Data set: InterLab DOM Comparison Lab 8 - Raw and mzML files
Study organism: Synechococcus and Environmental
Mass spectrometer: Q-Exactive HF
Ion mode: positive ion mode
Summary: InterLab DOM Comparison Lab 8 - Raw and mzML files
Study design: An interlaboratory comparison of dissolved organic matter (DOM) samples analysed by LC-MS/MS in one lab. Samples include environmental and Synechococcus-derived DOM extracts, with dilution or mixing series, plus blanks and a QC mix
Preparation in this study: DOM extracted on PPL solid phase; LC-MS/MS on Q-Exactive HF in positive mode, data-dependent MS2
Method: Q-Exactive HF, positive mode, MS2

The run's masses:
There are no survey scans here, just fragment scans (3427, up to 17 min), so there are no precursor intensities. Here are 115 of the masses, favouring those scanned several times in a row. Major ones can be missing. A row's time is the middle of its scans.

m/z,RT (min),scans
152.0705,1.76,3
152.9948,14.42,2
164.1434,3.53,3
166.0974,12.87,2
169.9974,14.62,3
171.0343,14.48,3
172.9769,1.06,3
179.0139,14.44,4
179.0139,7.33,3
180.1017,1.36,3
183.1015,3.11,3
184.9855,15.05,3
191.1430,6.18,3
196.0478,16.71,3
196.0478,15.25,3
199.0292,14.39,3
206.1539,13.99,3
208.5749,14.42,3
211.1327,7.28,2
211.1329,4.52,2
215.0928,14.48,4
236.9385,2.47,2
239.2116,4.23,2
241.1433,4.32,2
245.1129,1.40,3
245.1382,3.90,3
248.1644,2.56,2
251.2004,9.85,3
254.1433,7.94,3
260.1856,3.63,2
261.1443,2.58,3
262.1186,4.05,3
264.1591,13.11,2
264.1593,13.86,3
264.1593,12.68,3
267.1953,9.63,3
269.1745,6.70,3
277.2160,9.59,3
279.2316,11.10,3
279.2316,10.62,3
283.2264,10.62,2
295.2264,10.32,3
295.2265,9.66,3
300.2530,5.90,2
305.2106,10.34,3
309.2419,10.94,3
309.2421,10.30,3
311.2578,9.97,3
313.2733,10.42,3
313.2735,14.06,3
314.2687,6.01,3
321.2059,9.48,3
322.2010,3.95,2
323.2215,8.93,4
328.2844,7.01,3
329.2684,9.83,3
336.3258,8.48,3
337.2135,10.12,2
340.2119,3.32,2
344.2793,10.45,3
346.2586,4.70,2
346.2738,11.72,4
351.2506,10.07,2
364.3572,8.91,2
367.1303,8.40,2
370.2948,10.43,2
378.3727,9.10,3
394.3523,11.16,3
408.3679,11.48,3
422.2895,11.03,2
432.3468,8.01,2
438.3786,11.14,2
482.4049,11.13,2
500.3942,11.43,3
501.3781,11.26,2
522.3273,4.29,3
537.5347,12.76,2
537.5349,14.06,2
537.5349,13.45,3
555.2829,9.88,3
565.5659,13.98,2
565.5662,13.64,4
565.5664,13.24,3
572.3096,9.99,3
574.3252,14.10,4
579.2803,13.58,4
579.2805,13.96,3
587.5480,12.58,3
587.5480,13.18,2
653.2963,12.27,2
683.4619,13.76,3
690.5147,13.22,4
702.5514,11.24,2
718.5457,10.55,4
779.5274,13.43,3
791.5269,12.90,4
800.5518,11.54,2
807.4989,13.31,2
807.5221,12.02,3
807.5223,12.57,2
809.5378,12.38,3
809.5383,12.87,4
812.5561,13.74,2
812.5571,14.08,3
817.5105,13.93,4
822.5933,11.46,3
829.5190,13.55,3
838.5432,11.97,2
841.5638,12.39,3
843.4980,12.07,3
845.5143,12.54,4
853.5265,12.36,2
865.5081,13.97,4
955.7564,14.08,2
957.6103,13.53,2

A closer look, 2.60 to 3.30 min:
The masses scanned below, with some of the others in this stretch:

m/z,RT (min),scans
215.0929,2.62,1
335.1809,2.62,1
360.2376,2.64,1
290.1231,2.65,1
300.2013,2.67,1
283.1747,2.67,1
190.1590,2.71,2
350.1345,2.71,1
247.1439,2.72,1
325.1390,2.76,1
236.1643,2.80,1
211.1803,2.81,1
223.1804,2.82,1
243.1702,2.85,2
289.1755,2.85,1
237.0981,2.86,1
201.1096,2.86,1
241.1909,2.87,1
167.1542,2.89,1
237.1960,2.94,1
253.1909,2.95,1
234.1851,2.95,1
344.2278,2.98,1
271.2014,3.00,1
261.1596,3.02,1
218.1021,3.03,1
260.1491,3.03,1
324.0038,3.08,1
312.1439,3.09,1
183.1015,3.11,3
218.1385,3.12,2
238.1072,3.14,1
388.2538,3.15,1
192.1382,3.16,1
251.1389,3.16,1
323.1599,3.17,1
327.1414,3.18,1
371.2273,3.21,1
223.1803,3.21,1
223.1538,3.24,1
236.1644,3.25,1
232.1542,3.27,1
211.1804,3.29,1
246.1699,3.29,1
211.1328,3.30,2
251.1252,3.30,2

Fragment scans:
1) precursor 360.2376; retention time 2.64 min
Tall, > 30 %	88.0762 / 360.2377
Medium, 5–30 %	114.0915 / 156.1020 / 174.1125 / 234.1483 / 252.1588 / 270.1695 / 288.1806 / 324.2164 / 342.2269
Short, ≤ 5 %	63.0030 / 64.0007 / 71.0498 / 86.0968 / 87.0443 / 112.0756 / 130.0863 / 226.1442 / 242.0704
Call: C18H34NO6+; most likely C18H33NO6 as [M+H]+. No structure assigned.
Fragment ions: 360.2377 precursor; 288.1806 C14H26NO5+; 270.1695 C14H24NO4+; 226.1442 C12H20NO3+; 174.1125 C8H16NO3+; 156.1020 C8H14NO2+; 130.0863 C6H12NO2+; 114.0915 C6H12NO+; 112.0756 C6H10NO+; 88.0762 C4H10NO+; 87.0443 C4H7O2+; 86.0968 C5H12N+; 71.0498 C4H7O+

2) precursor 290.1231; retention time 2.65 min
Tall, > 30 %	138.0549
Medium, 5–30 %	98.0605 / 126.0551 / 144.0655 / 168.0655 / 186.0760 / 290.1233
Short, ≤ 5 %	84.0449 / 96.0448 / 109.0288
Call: The ion is C12H20NO7+. Class: Organooxygen compounds.
Fragment ions: 290.1233 precursor; 186.0760 C8H12NO4+; 168.0655 C8H10NO3+; 144.0655 C6H10NO3+; 138.0549 C7H8NO2+; 126.0551 C6H8NO2+; 98.0605 C5H8NO+

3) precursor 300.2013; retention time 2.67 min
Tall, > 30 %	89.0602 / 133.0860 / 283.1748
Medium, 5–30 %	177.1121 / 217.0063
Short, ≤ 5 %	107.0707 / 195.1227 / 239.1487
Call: [M+NH4]+ of C12H26O7: Hexaethylene glycol, OCCOCCOCCOCCOCCOCCO. Class: Organooxygen compounds.
Structure candidates for C12H26O7 [M+NH4]+, most likely first: 0.94 Hexaethylene glycol, OCCOCCOCCOCCOCCOCCO; 0.06 none of these
Fragment ions: 283.1748 C12H27O7+; 239.1487 C10H23O6+ (piece *OCCOCCOCCOCCOCCO); 195.1227 C8H19O5+ (piece *OCCOCCOCCOCCO); 133.0860 C6H13O3+ (piece *CCOCCOCCO); 89.0602 C4H9O2+ (piece *CCOCCO)

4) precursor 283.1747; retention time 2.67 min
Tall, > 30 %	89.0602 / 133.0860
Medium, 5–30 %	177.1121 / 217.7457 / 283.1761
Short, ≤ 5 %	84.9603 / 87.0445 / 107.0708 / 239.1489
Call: Comes out with scan 3, and together they fit one molecule, C12H26O7, as [M+NH4]+ there and [M+H]+ here. Putatively Hexaethylene glycol (C12H26O7, [M+H]+): OCCOCCOCCOCCOCCOCCO.
Fragment ions: 283.1761 precursor; 239.1489 C10H23O6+; 177.1121 C8H17O4+ (piece *CCOCCOCCOCCO); 133.0860 C6H13O3+ (piece *CCOCCOCCO); 89.0602 C4H9O2+ (piece *CCOCCO); 87.0445 C4H7O2+

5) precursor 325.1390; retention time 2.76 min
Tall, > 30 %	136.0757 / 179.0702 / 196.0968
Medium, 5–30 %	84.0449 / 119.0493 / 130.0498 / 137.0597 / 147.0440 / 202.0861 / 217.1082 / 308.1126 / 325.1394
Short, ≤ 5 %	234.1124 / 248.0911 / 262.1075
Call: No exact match. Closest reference: Glutamyltyrosine, NC(CCC(O)=NC(Cc1ccc(O)cc1)C(=O)O)C(=O)O ([M+H]+ 311.1238), shifted by +14.0157 (+CH2). That gives C15H20N2O6 ([M+H]+). Suggests one more CH2 (methylated form or homolog).
Fragment ions: 325.1394 precursor; 308.1126 C15H18NO6+; 262.1075 C14H16NO4+; 217.1082 C10H17O5+; 202.0861 C12H12NO2+; 196.0968 C10H14NO3+; 179.0702 C10H11O3+; 147.0440 C9H7O2+; 137.0597 C8H9O2+; 136.0757 C8H10NO+; 130.0498 C5H8NO3+; 119.0493 C8H7O+; 84.0449 C4H6NO+

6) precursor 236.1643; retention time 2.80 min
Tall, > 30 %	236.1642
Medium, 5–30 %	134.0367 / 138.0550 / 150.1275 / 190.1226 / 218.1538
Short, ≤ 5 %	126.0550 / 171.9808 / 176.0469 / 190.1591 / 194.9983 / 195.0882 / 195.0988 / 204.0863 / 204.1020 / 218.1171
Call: The ion is C14H22NO2+.
Fragment ions: 236.1642 precursor; 218.1538 C14H20NO+; 190.1591 C13H20N+; 190.1226 C12H16NO+; 150.1275 C10H16N+; 138.0550 C7H8NO2+; 134.0367 C8H6O2+•; 126.0550 C6H8NO2+

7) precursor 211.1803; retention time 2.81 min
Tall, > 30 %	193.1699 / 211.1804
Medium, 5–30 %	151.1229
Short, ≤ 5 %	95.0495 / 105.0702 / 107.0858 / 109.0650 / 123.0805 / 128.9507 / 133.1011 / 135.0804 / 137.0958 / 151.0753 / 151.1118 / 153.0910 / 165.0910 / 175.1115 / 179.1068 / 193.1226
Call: C12H23N2O+; most likely C12H22N2O as [M+H]+. No structure assigned.
Fragment ions: 211.1804 precursor; 193.1699 C12H21N2+; 151.1229 C9H15N2+

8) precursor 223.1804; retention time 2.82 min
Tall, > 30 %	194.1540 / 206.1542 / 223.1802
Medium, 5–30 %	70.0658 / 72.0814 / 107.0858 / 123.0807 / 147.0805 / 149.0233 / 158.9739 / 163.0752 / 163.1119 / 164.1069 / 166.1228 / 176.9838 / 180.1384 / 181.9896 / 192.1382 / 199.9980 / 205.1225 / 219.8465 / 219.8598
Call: C13H23N2O+; most likely C13H22N2O as [M+H]+. No structure assigned.
Fragment ions: 223.1802 precursor; 206.1542 C13H20NO+; 194.1540 C12H20NO+; 192.1382 C12H18NO+; 180.1384 C11H18NO+; 166.1228 C10H16NO+; 164.1069 C10H14NO+; 163.1119 C11H15O+; 123.0807 C8H11O+; 107.0858 C8H11+; 72.0814 C4H10N+; 70.0658 C4H8N+

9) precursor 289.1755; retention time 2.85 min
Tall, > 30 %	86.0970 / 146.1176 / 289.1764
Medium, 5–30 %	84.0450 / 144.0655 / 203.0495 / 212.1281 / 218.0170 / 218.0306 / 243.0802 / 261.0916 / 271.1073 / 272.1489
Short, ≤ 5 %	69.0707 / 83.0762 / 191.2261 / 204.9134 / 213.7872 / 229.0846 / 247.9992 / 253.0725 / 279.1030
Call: C13H25N2O5+; most likely C13H24N2O5 as [M+H]+. No structure assigned. Class: Carboxylic acids and derivatives.
Structure candidates for C13H24N2O5 [M+H]+, most likely first: 0.13 COC(=O)C(N)CCC(=O)NC(CC(C)C)C(=O)OC (in silico); 0.87 none of these
Fragment ions: 289.1764 precursor; 272.1489 C13H22NO5+; 212.1281 C11H18NO3+; 146.1176 C7H16NO2+; 144.0655 C6H10NO3+; 86.0970 C5H12N+; 84.0450 C4H6NO+; 69.0707 C5H9+

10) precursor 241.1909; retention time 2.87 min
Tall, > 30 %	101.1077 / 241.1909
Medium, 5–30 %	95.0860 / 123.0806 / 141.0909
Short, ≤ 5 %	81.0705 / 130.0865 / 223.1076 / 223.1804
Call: The ion is C13H25N2O2+.
Fragment ions: 241.1909 precursor; 141.0909 C8H13O2+; 123.0806 C8H11O+; 101.1077 C5H13N2+; 95.0860 C7H11+

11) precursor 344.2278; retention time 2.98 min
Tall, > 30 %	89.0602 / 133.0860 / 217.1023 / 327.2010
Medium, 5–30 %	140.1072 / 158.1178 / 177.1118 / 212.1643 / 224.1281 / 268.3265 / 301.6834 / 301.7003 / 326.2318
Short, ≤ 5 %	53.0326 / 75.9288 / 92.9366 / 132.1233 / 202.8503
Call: [M+NH4]+ of C14H30O8: heptaethylene glycol, OCCOCCOCCOCCOCCOCCOCCO. Class: Organooxygen compounds.
Structure candidates for C14H30O8 [M+NH4]+, most likely first: 0.90 heptaethylene glycol, OCCOCCOCCOCCOCCOCCOCCO; 0.10 none of these
Fragment ions: 327.2010 C14H31O8+; 212.1643 C12H22NO2+; 177.1118 C8H17O4+ (piece *CCOCCOCCOCCO); 158.1178 C8H16NO2+; 133.0860 C6H13O3+ (piece *CCOCCOCCO); 89.0602 C4H9O2+ (piece *CCOCCO)

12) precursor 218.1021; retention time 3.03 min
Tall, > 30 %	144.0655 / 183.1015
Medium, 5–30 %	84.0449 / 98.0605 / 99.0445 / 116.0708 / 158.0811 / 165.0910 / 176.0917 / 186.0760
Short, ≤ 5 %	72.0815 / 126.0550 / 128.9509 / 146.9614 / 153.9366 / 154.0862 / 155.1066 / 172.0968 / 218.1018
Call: C9H16NO5+; most likely C9H15NO5 as [M+H]+. No structure assigned. Class: Carboxylic acids and derivatives.
Structure candidates for C9H15NO5 [M+H]+, most likely first: 0.45 dimethyl (2S)-2-acetamidopentanedioate, COC(=O)CCC(NC(C)=O)C(=O)OC; 0.16 2-(butanoylamino)pentanedioic acid, CCCC(=O)NC(CCC(=O)O)C(=O)O; 0.39 none of these
Fragment ions: 218.1018 precursor; 186.0760 C8H12NO4+; 176.0917 C7H14NO4+; 158.0811 C7H12NO3+; 144.0655 C6H10NO3+; 116.0708 C5H10NO2+; 99.0445 C5H7O2+; 98.0605 C5H8NO+; 84.0449 C4H6NO+; 72.0815 C4H10N+

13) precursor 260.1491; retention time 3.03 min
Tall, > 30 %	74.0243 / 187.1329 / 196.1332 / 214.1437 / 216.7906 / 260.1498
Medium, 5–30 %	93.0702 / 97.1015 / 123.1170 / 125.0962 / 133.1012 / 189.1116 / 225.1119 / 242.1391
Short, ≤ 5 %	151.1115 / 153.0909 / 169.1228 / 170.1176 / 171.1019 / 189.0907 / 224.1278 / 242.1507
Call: C12H22NO5+; most likely C12H21NO5 as [M+H]+. No structure assigned.
Fragment ions: 260.1498 precursor; 242.1391 C12H20NO4+; 225.1119 C12H17O4+; 224.1278 C12H18NO3+; 214.1437 C11H20NO3+; 196.1332 C11H18NO2+; 189.1116 C9H17O4+; 187.1329 C10H19O3+; 133.1012 C10H13+; 125.0962 C8H13O+; 123.1170 C9H15+; 97.1015 C7H13+; 93.0702 C7H9+; 74.0243 C2H4NO2+

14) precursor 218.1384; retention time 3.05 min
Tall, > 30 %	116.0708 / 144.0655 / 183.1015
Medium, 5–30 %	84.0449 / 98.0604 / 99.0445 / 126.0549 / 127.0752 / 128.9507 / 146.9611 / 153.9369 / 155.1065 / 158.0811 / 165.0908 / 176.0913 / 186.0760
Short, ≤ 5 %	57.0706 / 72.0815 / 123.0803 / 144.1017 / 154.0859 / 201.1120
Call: The ion is C10H20NO4+.
Fragment ions: 183.1015 C10H15O3+; 176.0913 C7H14NO4+; 165.0908 C10H13O2+; 158.0811 C7H12NO3+; 155.1065 C9H15O2+; 144.0655 C6H10NO3+; 127.0752 C7H11O2+; 116.0708 C5H10NO2+; 99.0445 C5H7O2+; 98.0604 C5H8NO+; 84.0449 C4H6NO+; 72.0815 C4H10N+; 57.0706 C4H9+

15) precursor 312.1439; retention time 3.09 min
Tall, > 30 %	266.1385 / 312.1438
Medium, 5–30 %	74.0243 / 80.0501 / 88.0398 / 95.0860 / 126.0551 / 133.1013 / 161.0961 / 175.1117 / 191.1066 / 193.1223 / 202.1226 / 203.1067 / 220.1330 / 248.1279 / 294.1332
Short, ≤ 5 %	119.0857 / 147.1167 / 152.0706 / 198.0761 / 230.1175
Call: C15H21NO6, seen as [M+H]+. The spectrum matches 3-Pyrrolidineacetic acid, 2-carboxy-4-[(1Z,3E,5R)-5-carboxy-1-methyl-1,3-hexadien-1-yl]-, (2S,3S,4S)-, CC(=CC=CC(C)C(=O)O)C1CNC(C(=O)O)C1CC(=O)O (MSI level 2). Compound class: Organic acids and derivatives / Carboxylic acids and derivatives.
Fragment ions: 312.1438 precursor; 294.1332 C15H20NO5+; 266.1385 C14H20NO4+; 248.1279 C14H18NO3+; 230.1175 C14H16NO2+; 220.1330 C13H18NO2+; 203.1067 C13H15O2+; 202.1226 C13H16NO+; 198.0761 C9H12NO4+; 193.1223 C12H17O2+; 191.1066 C12H15O2+; 175.1117 C12H15O+; 161.0961 C11H13O+; 152.0706 C8H10NO2+; 147.1167 C11H15+; 133.1013 C10H13+; 126.0551 C6H8NO2+; 119.0857 C9H11+; 95.0860 C7H11+; 88.0398 C3H6NO2+; 80.0501 C5H6N+; 74.0243 C2H4NO2+

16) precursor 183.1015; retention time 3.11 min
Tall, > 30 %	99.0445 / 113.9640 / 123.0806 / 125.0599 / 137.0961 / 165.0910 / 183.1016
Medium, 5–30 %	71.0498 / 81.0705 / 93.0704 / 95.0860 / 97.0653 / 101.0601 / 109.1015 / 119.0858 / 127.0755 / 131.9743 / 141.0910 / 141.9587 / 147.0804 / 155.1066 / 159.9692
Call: The ion is C10H15O3+.
Fragment ions: 183.1016 precursor; 165.0910 C10H13O2+; 155.1066 C9H15O2+; 147.0804 C10H11O+; 141.0910 C8H13O2+; 137.0961 C9H13O+; 127.0755 C7H11O2+; 125.0599 C7H9O2+; 123.0806 C8H11O+; 119.0858 C9H11+; 109.1015 C8H13+; 101.0601 C5H9O2+; 99.0445 C5H7O2+; 97.0653 C6H9O+; 95.0860 C7H11+; 93.0704 C7H9+; 81.0705 C6H9+; 71.0498 C4H7O+

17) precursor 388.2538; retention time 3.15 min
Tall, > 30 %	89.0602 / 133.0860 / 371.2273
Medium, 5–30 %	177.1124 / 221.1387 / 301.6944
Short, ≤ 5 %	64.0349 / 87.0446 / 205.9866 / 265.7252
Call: [M+NH4]+ of C16H34O9: Octaethylene glycol, OCCOCCOCCOCCOCCOCCOCCOCCO. Class: Organooxygen compounds.
Structure candidates for C16H34O9 [M+NH4]+, most likely first: 0.91 Octaethylene glycol, OCCOCCOCCOCCOCCOCCOCCOCCO; 0.09 none of these
Fragment ions: 371.2273 C16H35O9+; 177.1124 C8H17O4+ (piece *CCOCCOCCOCCO); 133.0860 C6H13O3+ (piece *CCOCCOCCO); 89.0602 C4H9O2+ (piece *CCOCCO); 87.0446 C4H7O2+

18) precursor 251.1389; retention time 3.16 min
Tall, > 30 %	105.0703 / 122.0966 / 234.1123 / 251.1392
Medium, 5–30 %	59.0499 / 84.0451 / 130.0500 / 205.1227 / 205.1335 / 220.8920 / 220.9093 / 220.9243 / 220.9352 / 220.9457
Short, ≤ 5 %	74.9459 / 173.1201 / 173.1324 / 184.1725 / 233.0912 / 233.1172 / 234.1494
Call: C13H19N2O3+; most likely C13H18N2O3 as [M+H]+. No structure assigned. Class: Carboxylic acids and derivatives.
Structure candidates for C13H18N2O3 [M+H]+, most likely first: 0.23 2-amino-5-oxo-5-(2-phenylethylamino)pentanoic acid, NC(CCC(=O)NCCc1ccccc1)C(=O)O (in silico); 0.77 none of these
Fragment ions: 251.1392 precursor; 234.1123 C13H16NO3+; 205.1335 C12H17N2O+; 130.0500 C5H8NO3+; 122.0966 C8H12N+; 105.0703 C8H9+; 84.0451 C4H6NO+; 59.0499 C3H7O+

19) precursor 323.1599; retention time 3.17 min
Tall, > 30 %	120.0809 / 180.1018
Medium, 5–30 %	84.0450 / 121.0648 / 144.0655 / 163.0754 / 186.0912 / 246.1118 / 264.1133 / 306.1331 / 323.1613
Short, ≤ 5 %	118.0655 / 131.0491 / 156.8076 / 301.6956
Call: C16H23N2O5+; most likely C16H22N2O5 as [M+H]+. No structure assigned. Class: Carboxylic acids and derivatives.
Structure candidates for C16H22N2O5 [M+H]+, most likely first: 0.19 COC(=O)C(N)CCC(=O)NC(Cc1ccccc1)C(=O)OC (in silico); 0.81 none of these
Fragment ions: 323.1613 precursor; 306.1331 C16H20NO5+; 186.0912 C12H12NO+; 180.1018 C10H14NO2+; 163.0754 C10H11O2+; 144.0655 C6H10NO3+; 121.0648 C8H9O+; 120.0809 C8H10N+; 84.0450 C4H6NO+

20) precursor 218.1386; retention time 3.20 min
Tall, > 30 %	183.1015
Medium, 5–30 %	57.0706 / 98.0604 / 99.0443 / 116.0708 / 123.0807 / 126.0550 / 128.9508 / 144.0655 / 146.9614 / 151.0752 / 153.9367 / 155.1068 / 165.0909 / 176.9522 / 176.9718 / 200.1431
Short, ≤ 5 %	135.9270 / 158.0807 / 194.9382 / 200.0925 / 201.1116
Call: The ion is C10H20NO4+.
Fragment ions: 201.1116 C10H17O4+; 183.1015 C10H15O3+; 165.0909 C10H13O2+; 158.0807 C7H12NO3+; 155.1068 C9H15O2+; 151.0752 C9H11O2+; 144.0655 C6H10NO3+; 123.0807 C8H11O+; 116.0708 C5H10NO2+; 99.0443 C5H7O2+; 98.0604 C5H8NO+; 57.0706 C4H9+

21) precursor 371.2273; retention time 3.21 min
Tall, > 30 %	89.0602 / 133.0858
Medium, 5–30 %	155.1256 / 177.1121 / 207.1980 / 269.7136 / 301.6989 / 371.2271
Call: Comes out with scan 17, and together they fit one molecule, C16H34O9, as [M+NH4]+ there and [M+H]+ here. [M+H]+ of C16H34O9: Octaethylene glycol, OCCOCCOCCOCCOCCOCCOCCOCCO. Class: Organooxygen compounds.
Structure candidates for C16H34O9 [M+H]+, most likely first: 0.91 Octaethylene glycol, OCCOCCOCCOCCOCCOCCOCCOCCO; 0.09 none of these
Fragment ions: 371.2271 precursor; 177.1121 C8H17O4+ (piece *CCOCCOCCOCCO); 133.0858 C6H13O3+ (piece *CCOCCOCCO); 89.0602 C4H9O2+ (piece *CCOCCO)

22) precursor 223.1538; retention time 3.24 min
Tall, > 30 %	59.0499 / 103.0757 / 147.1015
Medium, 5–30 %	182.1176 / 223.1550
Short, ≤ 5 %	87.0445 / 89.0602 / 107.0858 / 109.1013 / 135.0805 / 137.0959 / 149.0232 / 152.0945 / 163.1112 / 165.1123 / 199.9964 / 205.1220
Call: C10H23O5+; most likely C10H22O5 as [M+H]+. No structure assigned.
Structure candidates for C10H22O5 [M+H]+, most likely first: 0.19 Tetraglyme, COCCOCCOCCOCCOC; 0.08 1-[2-[2-(2-methoxyethoxy)ethoxy]ethoxy]propan-2-ol, COCCOCCOCCOCC(C)O; 0.73 none of these
Fragment ions: 223.1550 precursor; 147.1015 C7H15O3+; 137.0959 C9H13O+; 103.0757 C5H11O2+; 59.0499 C3H7O+

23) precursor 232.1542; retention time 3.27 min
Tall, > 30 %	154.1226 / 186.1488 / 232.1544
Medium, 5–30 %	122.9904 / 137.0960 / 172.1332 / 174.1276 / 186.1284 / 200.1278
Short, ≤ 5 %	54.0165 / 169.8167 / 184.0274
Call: The ion is C11H22NO4+. Class: Carboxylic acids and derivatives.
Fragment ions: 232.1544 precursor; 200.1278 C10H18NO3+; 186.1488 C10H20NO2+; 172.1332 C9H18NO2+; 154.1226 C9H16NO+; 137.0960 C9H13O+

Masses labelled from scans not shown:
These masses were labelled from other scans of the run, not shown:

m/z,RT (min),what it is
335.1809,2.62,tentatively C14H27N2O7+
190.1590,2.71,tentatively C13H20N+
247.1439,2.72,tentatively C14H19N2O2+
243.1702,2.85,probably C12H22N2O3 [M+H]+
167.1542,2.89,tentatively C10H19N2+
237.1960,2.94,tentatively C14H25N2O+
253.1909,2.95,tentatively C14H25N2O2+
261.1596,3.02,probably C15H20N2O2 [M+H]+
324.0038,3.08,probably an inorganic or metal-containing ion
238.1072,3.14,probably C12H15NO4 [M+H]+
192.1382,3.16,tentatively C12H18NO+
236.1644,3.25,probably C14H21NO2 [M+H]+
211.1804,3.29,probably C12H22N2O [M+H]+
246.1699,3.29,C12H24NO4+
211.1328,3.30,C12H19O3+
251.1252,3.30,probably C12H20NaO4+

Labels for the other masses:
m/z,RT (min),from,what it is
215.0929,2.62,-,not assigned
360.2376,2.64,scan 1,probably C18H33NO6 [M+H]+
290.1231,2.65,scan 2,C12H20NO7+
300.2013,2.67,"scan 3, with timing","probably [M+NH4]+ of the molecule that gives 283.1747 (putatively Hexaethylene glycol), usually a lab contaminant"
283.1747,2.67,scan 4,"putatively Hexaethylene glycol, C12H26O7 [M+H]+, usually a lab contaminant"
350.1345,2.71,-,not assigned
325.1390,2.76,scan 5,probably C15H20N2O6 [M+H]+
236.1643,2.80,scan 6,C14H22NO2+
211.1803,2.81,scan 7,probably C12H22N2O [M+H]+
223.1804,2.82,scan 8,probably C13H22N2O [M+H]+
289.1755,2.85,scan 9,probably C13H24N2O5 [M+H]+
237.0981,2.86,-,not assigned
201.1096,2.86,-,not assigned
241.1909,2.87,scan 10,C13H25N2O2+
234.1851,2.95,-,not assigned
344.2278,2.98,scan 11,"heptaethylene glycol, C14H30O8 [M+NH4]+, usually a lab contaminant"
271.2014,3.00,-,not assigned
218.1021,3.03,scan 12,probably C9H15NO5 [M+H]+
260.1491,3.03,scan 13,probably C12H21NO5 [M+H]+
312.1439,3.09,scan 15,"putatively 3-Pyrrolidineacetic acid, 2-carboxy-4-[(1Z,3E,5R)-5-carboxy-1-methyl-1,3-hexadien-1-yl]-, (2S,3S,4S)-, C15H21NO6 [M+H]+"
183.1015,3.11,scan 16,C10H15O3+
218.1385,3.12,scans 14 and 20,C10H20NO4+
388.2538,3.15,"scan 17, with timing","probably [M+NH4]+ of the molecule that gives 371.2273 (Octaethylene glycol), usually a lab contaminant"
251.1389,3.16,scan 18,probably C13H18N2O3 [M+H]+
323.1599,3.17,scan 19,probably C16H22N2O5 [M+H]+
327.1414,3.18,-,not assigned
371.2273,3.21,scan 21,"Octaethylene glycol, C16H34O9 [M+H]+, usually a lab contaminant"
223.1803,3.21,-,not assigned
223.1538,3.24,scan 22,probably C10H22O5 [M+H]+
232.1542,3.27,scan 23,C11H22NO4+

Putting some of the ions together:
- At 2.67 min, 2 masses probably come from one molecule, putatively Hexaethylene glycol (C12H26O7), usually a lab contaminant: 283.1747 [M+H]+ and 300.2013 [M+NH4]+.
- At 3.21 min, 2 masses probably come from one molecule, Octaethylene glycol (C16H34O9), usually a lab contaminant: 371.2273 [M+H]+ and 388.2538 [M+NH4]+.